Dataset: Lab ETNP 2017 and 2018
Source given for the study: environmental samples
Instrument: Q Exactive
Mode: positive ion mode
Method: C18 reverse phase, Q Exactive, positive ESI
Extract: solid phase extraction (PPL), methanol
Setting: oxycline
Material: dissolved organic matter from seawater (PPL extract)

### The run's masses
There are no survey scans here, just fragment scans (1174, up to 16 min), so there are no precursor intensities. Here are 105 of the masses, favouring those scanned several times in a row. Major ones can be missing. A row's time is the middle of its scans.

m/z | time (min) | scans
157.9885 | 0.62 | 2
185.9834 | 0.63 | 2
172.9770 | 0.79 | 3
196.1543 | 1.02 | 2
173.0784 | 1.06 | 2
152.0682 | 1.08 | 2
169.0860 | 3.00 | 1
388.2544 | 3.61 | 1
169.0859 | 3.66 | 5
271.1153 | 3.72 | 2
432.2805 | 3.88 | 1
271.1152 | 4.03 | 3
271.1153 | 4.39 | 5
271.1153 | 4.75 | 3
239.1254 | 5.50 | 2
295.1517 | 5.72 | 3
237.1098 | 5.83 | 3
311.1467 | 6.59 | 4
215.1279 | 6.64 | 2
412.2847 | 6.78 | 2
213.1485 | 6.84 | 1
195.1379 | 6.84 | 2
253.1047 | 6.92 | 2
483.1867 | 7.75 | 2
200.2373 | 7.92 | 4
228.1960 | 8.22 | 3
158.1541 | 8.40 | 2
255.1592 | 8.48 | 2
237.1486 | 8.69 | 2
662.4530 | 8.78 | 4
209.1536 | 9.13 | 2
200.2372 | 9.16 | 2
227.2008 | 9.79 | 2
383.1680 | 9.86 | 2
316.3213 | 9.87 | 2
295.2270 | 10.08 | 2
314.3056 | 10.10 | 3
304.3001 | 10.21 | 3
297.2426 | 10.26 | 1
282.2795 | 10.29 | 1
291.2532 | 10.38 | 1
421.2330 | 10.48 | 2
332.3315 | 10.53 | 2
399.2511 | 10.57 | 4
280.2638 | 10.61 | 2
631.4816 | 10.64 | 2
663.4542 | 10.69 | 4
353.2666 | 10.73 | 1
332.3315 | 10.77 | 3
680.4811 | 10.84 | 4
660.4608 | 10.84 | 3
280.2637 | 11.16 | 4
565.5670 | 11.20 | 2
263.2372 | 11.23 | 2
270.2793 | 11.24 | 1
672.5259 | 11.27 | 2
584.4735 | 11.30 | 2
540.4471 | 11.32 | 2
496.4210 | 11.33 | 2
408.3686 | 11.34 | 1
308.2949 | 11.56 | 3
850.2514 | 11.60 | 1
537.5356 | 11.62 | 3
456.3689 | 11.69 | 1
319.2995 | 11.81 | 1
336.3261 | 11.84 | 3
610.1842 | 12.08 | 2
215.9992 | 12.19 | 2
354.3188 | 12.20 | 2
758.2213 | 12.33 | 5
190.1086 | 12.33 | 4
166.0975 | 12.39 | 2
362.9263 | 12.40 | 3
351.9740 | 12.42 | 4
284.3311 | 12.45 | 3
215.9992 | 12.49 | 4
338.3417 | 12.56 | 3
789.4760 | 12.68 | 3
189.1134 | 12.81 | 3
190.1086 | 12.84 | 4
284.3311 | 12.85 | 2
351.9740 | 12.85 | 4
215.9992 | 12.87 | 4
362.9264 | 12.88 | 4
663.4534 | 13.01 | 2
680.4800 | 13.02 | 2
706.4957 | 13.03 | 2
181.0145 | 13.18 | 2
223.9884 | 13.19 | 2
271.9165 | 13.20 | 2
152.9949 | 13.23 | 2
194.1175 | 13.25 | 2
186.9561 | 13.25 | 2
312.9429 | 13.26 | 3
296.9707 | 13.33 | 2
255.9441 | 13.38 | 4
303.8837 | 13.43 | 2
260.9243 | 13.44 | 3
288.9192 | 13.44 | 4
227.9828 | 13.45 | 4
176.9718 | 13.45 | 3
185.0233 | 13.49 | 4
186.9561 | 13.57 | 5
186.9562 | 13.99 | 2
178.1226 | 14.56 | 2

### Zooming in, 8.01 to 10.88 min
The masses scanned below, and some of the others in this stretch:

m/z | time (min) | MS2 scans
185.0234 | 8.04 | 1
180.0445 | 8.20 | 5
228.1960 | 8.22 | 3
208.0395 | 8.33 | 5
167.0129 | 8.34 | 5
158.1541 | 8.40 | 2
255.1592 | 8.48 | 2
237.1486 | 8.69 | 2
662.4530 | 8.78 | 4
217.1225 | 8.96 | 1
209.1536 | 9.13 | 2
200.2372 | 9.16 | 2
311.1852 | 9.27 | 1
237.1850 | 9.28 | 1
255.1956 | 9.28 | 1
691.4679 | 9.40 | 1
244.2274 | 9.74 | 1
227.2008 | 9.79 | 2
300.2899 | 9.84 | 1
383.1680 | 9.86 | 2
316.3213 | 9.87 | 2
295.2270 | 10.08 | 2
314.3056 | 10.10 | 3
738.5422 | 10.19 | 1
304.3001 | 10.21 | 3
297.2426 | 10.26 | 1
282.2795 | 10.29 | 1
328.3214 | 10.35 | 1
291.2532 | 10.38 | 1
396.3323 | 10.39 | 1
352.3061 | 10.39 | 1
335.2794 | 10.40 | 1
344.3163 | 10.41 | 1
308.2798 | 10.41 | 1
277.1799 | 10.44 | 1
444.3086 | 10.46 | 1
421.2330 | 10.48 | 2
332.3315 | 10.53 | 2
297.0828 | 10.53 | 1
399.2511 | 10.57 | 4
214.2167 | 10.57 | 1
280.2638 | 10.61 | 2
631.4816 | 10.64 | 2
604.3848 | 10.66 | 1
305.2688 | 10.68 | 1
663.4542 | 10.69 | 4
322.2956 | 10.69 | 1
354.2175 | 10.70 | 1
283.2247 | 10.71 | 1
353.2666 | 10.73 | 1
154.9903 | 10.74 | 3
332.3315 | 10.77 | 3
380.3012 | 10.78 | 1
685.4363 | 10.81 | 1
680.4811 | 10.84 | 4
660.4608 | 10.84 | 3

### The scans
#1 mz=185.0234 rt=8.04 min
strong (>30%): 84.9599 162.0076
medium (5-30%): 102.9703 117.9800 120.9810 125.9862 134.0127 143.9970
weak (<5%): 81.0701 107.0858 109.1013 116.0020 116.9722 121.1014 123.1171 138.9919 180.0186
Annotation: Reads as calcium adduct ion (CaC5H9N2O3+).

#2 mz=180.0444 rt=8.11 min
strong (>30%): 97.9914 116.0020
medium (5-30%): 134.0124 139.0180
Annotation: Reads as calcium adduct ion (CaC6H10N3O+).

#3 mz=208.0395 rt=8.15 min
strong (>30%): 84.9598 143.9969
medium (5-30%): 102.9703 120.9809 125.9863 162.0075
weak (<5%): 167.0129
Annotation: Reads as calcium adduct ion (CaC7H10N3O2+).

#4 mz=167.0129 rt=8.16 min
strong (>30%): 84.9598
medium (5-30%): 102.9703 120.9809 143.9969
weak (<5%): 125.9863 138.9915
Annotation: Reads as inorganic or metal-containing ion.

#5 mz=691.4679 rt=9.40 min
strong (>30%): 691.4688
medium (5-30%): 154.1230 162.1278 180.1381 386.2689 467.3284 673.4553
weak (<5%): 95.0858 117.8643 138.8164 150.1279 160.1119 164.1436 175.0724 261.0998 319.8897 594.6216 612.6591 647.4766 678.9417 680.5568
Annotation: Losses from the precursor: H2O to 673.4553, CO2 to 647.4766. Candidate ion formulas, none certain: C42H63N2O6+, score 0.52. If right, neutral C42H62N2O6, [M+H]+. If C42H63N2O6+: peaks explained: 673.4553 C42H61N2O5+, 647.4766 C41H63N2O4+, 467.3284 C29H43N2O3+, 386.2689 C24H36NO3+, 180.1381 C11H18NO+, 175.0724 C6H11N2O4+, 164.1436 C11H18N+, 162.1278 C11H16N+, 160.1119 C11H14N+, 154.1230 C9H16NO+, 150.1279 C10H16N+, 95.0858 C7H11+. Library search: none.

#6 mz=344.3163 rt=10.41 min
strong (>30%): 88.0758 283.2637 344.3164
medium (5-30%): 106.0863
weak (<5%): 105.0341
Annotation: Tentatively N,N-bis(2-hydroxyethyl)hexadecanamide, CCCCCCCCCCCCCCCC(=O)N(CCO)CCO or a related isomer (C20H41NO3, [M+H]+). Likely class: Fatty Acyls.
Fragment ions: 88.0758 C4H10NO+; 106.0863 C4H12NO2+; 283.2637 C18H35O2+ (loss of C2H7NO); 344.3164 precursor

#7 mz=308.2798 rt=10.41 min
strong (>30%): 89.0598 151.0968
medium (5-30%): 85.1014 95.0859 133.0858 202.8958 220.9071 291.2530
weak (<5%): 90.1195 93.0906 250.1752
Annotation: Tentatively 2-[2-(2-decoxyethoxy)ethoxy]ethanol, CCCCCCCCCCOCCOCCOCCO or a related isomer (C16H34O4, [M+NH4]+). Likely class: Organooxygen compounds.
Fragment ions: 85.1014 C6H13+; 95.0859 C7H11+; 151.0968 C6H15O4+; 291.2530 C16H35O4+ (loss of NH3)

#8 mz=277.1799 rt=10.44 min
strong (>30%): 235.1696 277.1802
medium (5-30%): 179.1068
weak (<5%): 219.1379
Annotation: Ion C17H25O3+, likely [M+H]+ of C17H24O3; structure open.
Fragment ions: 179.1068 C11H15O2+ (loss of C6H10O); 235.1696 C15H23O2+ (loss of C2H2O); 277.1802 precursor
Structure candidates for C17H24O3 [M+H]+, most likely first: (3,6-ditert-butyl-2-formylphenyl) acetate, CC(=O)Oc1c(C(C)(C)C)ccc(C(C)(C)C)c1C=O, p=0.09; (2,6-ditert-butyl-4-formylphenyl) acetate, CC(=O)Oc1c(C(C)(C)C)cc(C=O)cc1C(C)(C)C, p=0.04; CC(=O)OC=C1C=C(C(C)(C)C)C(=O)C(C(C)(C)C)=C1, p=0.03; other, p=0.84

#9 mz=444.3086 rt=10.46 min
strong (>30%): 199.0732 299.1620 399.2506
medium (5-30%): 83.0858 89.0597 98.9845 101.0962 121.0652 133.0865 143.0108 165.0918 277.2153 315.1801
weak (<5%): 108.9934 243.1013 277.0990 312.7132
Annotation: Ion C20H47NO7P+, likely [M+NH4]+ of C20H43O7P; structure open.
Fragment ions: 83.0858 C6H11+; 89.0597 C4H9O2+; 98.9845 H4O4P+; 101.0962 C6H13O+; 121.0652 C8H9O+; 133.0865 C6H13O3+; 143.0108 C2H8O5P+; 165.0918 C10H13O2+; 199.0732 C6H16O5P+; 277.2153 C18H29O2+; 299.1620 C12H28O6P+; 399.2506 C18H40O7P+ (loss of C2H7N)
Structure candidates for C20H43O7P [M+NH4]+, most likely first: CCCCCCOCCOP(=O)(OCCOCCCC)OCCOCCCC (in silico), p=0.10; other, p=0.90

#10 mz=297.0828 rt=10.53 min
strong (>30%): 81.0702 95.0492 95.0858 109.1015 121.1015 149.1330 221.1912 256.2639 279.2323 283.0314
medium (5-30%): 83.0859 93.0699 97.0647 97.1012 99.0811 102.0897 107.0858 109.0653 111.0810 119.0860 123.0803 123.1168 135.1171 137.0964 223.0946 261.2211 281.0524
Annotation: Low-mass fragments fit 97.0647 C6H9O+, 95.0858 C7H11+, 95.0492 C6H7O+, 93.0699 C7H9+, 83.0859 C6H11+, 81.0702 C6H9+. No formula scored well. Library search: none.

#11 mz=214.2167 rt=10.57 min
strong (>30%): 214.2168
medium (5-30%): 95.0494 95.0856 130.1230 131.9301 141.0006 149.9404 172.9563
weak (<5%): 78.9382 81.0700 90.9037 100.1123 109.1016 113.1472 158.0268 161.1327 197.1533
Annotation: Ion formula probably C13H28NO+.

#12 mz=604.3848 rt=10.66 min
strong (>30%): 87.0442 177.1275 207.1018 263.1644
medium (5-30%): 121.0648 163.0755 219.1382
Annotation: Likely Cc1cc(CCC(=O)OCCOCCOCCOC(=O)CCc2cc(C)c(O)c(C(C)(C)C)c2)cc(C(C)(C)C)c1O (C34H50O8, [M+NH4]+). Likely class: Benzene and substituted derivatives.
Fragment ions: 87.0442 C4H7O2+; 121.0648 C8H9O+; 163.0755 C10H11O2+; 177.1275 C12H17O+ (piece *Cc1cc(C)c(O)c(C(C)(C)C)c1); 207.1018 C12H15O3+; 219.1382 C14H19O2+ (piece *C(=O)CCc1cc(C)c(O)c(C(C)(C)C)c1); 263.1644 C16H23O3+ (piece *CCOC(=O)CCc1cc(C)c(O)c(C(C)(C)C)c1)
Structure candidates for C34H50O8 [M+NH4]+, most likely first: Cc1cc(CCC(=O)OCCOCCOCCOC(=O)CCc2cc(C)c(O)c(C(C)(C)C)c2)cc(C(C)(C)C)c1O, p=0.85; other, p=0.15

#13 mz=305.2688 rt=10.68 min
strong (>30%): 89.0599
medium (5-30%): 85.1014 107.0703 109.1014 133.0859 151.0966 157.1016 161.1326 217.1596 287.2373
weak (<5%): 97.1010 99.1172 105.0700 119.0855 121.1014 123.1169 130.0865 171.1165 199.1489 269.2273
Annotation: Tentatively 2-[2-(2-undecoxyethoxy)ethoxy]ethanol, CCCCCCCCCCCOCCOCCOCCO or a related isomer (C17H36O4, [M+H]+). Likely class: Organooxygen compounds.
Fragment ions: 85.1014 C6H13+; 107.0703 C4H11O3+; 109.1014 C8H13+; 151.0966 C6H15O4+; 161.1326 C12H17+

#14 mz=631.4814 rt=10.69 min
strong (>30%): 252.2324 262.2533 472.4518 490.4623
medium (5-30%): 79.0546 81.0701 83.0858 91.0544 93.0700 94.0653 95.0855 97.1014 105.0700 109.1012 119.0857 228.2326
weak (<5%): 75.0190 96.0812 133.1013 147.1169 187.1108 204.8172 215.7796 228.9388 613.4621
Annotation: Probably PE-Cer 32:2;O2, C34H67N2O6P, as [M+H]+.
Fragment ions: 79.0546 C6H7+; 81.0701 C6H9+; 83.0858 C6H11+; 91.0544 C7H7+; 93.0700 C7H9+; 94.0653 C6H8N+; 95.0855 C7H11+; 96.0812 C6H10N+; 97.1014 C7H13+; 105.0700 C8H9+; 109.1012 C8H13+; 119.0857 C9H11+; 133.1013 C10H13+; 228.2326 C14H30NO+; 252.2324 C16H30NO+; 262.2533 C18H32N+; 472.4518 C32H58NO+; 490.4623 C32H60NO2+

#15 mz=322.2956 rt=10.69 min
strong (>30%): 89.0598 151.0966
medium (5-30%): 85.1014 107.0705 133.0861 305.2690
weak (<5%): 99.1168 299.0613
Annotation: Appears at about the same time as scan 13, and together they fit one molecule, C17H36O4, as [M+H]+ there and [M+NH4]+ here. Tentatively 2-[2-(2-undecoxyethoxy)ethoxy]ethanol, CCCCCCCCCCCOCCOCCOCCO or a related isomer (C17H36O4, [M+NH4]+). Likely class: Organooxygen compounds.
Fragment ions: 85.1014 C6H13+; 107.0705 C4H11O3+; 151.0966 C6H15O4+; 305.2690 C17H37O4+ (loss of NH3)

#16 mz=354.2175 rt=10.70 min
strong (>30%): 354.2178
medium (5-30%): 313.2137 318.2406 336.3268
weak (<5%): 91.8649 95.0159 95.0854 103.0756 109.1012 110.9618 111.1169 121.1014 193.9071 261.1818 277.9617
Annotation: Losses from the precursor: HCl to 318.2406. Low-mass fragments fit 121.1014 C9H13+, 111.1169 C8H15+, 109.1012 C8H13+, 103.0756 C5H11O2+, 95.0854 C7H11+. No formula scored well. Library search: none.

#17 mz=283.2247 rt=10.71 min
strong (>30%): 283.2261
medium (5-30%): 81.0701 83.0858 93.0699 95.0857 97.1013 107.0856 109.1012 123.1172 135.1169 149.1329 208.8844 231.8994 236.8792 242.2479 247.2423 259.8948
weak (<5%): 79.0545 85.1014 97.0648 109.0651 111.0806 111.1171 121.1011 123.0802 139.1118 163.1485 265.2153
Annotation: Ion formula probably C17H31O3+.
Fragment ions: 79.0545 C6H7+; 81.0701 C6H9+; 83.0858 C6H11+; 85.1014 C6H13+; 93.0699 C7H9+; 95.0857 C7H11+; 97.0648 C6H9O+; 97.1013 C7H13+; 107.0856 C8H11+; 109.0651 C7H9O+; 109.1012 C8H13+; 111.0806 C7H11O+; 111.1171 C8H15+; 121.1011 C9H13+; 123.0802 C8H11O+; 123.1172 C9H15+; 135.1169 C10H15+; 139.1118 C9H15O+; 149.1329 C11H17+; 163.1485 C12H19+; 265.2153 C17H29O2+ (loss of H2O); 283.2261 precursor

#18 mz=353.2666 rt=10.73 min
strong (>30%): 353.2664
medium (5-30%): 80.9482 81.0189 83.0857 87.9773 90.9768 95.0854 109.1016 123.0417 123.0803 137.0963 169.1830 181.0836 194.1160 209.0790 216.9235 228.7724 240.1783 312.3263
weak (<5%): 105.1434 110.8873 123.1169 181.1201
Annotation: Ion formula probably C19H38NaO4+. A better scan would help confirm this.

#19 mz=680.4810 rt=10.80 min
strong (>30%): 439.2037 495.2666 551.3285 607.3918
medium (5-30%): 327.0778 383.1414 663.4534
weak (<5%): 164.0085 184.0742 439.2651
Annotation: Likely Tris(2,4-di-tert-butylphenyl)phosphate, CC(C)(C)c1ccc(OP(=O)(Oc2ccc(C(C)(C)C)cc2C(C)(C)C)Oc2ccc(C(C)(C)C)cc2C(C)(C)C)c(C(C)(C)C)c1 (C42H63O4P, [M+NH4]+). Likely class: Organic phosphoric acids and derivatives.
Fragment ions: 327.0778 C18H16O4P+; 383.1414 C22H24O4P+; 439.2037 C26H32O4P+; 495.2666 C30H40O4P+; 551.3285 C34H48O4P+; 607.3918 C38H56O4P+ (loss of C4H11N); 663.4534 C42H64O4P+ (loss of NH3)
Structure candidates for C42H63O4P [M+NH4]+, most likely first: Tris(2,4-di-tert-butylphenyl)phosphate, CC(C)(C)c1ccc(OP(=O)(Oc2ccc(C(C)(C)C)cc2C(C)(C)C)Oc2ccc(C(C)(C)C)cc2C(C)(C)C)c(C(C)(C)C)c1, p=0.84; other, p=0.16

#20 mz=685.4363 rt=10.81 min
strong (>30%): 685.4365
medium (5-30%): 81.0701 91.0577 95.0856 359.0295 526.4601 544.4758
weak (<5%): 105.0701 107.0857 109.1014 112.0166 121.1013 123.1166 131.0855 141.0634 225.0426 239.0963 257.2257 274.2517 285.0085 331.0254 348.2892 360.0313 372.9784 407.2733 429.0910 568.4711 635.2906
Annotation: Comes out with scan 19, and together they fit one molecule, C42H63O4P, as [M+NH4]+ there and [M+Na]+ here. So this ion is probably C42H63NaO4P+.

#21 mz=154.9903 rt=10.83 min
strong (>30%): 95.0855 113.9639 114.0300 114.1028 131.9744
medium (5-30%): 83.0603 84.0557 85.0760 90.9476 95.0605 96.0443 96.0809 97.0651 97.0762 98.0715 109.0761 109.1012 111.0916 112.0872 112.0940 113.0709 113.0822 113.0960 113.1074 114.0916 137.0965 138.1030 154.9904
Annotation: No formula scored well. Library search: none.

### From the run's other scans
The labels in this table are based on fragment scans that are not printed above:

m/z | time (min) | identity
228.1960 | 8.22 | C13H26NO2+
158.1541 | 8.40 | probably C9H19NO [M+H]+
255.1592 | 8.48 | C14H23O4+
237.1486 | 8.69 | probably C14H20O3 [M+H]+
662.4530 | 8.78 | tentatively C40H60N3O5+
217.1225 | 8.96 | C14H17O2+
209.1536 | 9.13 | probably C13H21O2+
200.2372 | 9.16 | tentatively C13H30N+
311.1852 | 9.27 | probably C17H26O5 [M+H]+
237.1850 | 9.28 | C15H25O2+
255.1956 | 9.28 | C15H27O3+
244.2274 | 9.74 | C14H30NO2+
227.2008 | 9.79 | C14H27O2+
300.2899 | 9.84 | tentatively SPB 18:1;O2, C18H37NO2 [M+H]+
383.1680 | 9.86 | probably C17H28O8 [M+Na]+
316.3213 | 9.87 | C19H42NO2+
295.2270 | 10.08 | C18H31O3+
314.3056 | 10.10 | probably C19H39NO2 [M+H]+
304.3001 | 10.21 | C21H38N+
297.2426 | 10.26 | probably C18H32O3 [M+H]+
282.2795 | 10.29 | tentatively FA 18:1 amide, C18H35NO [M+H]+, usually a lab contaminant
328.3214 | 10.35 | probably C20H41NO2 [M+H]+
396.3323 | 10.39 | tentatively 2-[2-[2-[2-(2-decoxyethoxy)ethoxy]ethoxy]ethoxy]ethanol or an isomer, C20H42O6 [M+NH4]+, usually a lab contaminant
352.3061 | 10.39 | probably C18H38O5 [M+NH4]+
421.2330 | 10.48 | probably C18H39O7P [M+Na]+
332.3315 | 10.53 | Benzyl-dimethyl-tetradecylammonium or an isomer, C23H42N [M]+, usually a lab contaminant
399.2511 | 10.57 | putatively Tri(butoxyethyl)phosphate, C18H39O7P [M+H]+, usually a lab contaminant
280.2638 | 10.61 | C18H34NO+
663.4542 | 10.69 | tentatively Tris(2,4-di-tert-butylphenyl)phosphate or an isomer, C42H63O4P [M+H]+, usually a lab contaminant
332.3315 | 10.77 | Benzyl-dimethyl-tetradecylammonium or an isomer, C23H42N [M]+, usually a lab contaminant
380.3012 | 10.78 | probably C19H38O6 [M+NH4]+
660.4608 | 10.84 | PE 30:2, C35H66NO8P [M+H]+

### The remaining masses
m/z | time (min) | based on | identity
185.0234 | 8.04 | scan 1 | probably a calcium adduct ion
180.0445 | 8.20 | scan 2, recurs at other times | probably a calcium adduct ion (perhaps background, or a peak's tail)
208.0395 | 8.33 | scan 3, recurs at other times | probably a calcium adduct ion (perhaps background, or a peak's tail)
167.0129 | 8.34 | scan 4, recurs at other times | probably an inorganic or metal-containing ion (perhaps background, or a peak's tail)
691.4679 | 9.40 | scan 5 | no label
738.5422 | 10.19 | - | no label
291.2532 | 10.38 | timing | probably [M+H]+ of the molecule that gives 308.2798 (tentatively 2-[2-(2-decoxyethoxy)ethoxy]ethanol or an isomer), usually a lab contaminant
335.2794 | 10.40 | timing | probably [M+H]+ of the molecule that gives 352.3061 (C18H38O5)
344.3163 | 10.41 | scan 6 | tentatively N,N-bis(2-hydroxyethyl)hexadecanamide or an isomer, C20H41NO3 [M+H]+, usually a lab contaminant
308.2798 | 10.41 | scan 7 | tentatively 2-[2-(2-decoxyethoxy)ethoxy]ethanol or an isomer, C16H34O4 [M+NH4]+, usually a lab contaminant
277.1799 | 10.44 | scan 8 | probably C17H24O3 [M+H]+
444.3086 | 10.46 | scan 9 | probably C20H43O7P [M+NH4]+
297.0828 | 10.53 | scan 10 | no label
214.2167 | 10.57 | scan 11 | tentatively C13H28NO+
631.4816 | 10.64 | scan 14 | likely PE-Cer 32:2;O2, C34H67N2O6P [M+H]+
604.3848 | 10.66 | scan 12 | likely Cc1cc(CCC(=O)OCCOCCOCCOC(=O)CCc2cc(C)c(O)c(C(C)(C)C)c2)cc(C(C)(C)C)c1O, C34H50O8 [M+NH4]+, usually a lab contaminant
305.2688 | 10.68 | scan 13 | tentatively 2-[2-(2-undecoxyethoxy)ethoxy]ethanol or an isomer, C17H36O4 [M+H]+, usually a lab contaminant
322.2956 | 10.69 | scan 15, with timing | probably [M+NH4]+ of the molecule that gives 305.2688 (tentatively 2-[2-(2-undecoxyethoxy)ethoxy]ethanol or an isomer), usually a lab contaminant
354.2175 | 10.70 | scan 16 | no label
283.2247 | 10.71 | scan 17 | tentatively C17H31O3+
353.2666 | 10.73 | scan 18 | tentatively C19H38NaO4+
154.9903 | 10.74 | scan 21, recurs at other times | no label (perhaps background, or a peak's tail)
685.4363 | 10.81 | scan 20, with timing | probably [M+Na]+ of the molecule that gives 680.4811 (likely Tris(2,4-di-tert-butylphenyl)phosphate), usually a lab contaminant
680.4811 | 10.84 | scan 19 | likely Tris(2,4-di-tert-butylphenyl)phosphate, C42H63O4P [M+NH4]+, usually a lab contaminant

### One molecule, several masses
- At 10.39 min, 2 masses probably come from one molecule, C18H38O5: 352.3061 [M+NH4]+ and 335.2794 [M+H]+.
- At 10.41 min, 2 masses probably come from one molecule, tentatively 2-[2-(2-decoxyethoxy)ethoxy]ethanol or an isomer (C16H34O4), usually a lab contaminant: 308.2798 [M+NH4]+ and 291.2532 [M+H]+.
- At 10.68 min, 2 masses probably come from one molecule, tentatively 2-[2-(2-undecoxyethoxy)ethoxy]ethanol or an isomer (C17H36O4), usually a lab contaminant: 305.2688 [M+H]+ and 322.2956 [M+NH4]+.
- At 10.84 min, 2 masses probably come from one molecule, likely Tris(2,4-di-tert-butylphenyl)phosphate (C42H63O4P), usually a lab contaminant: 680.4811 [M+NH4]+ and 685.4363 [M+Na]+.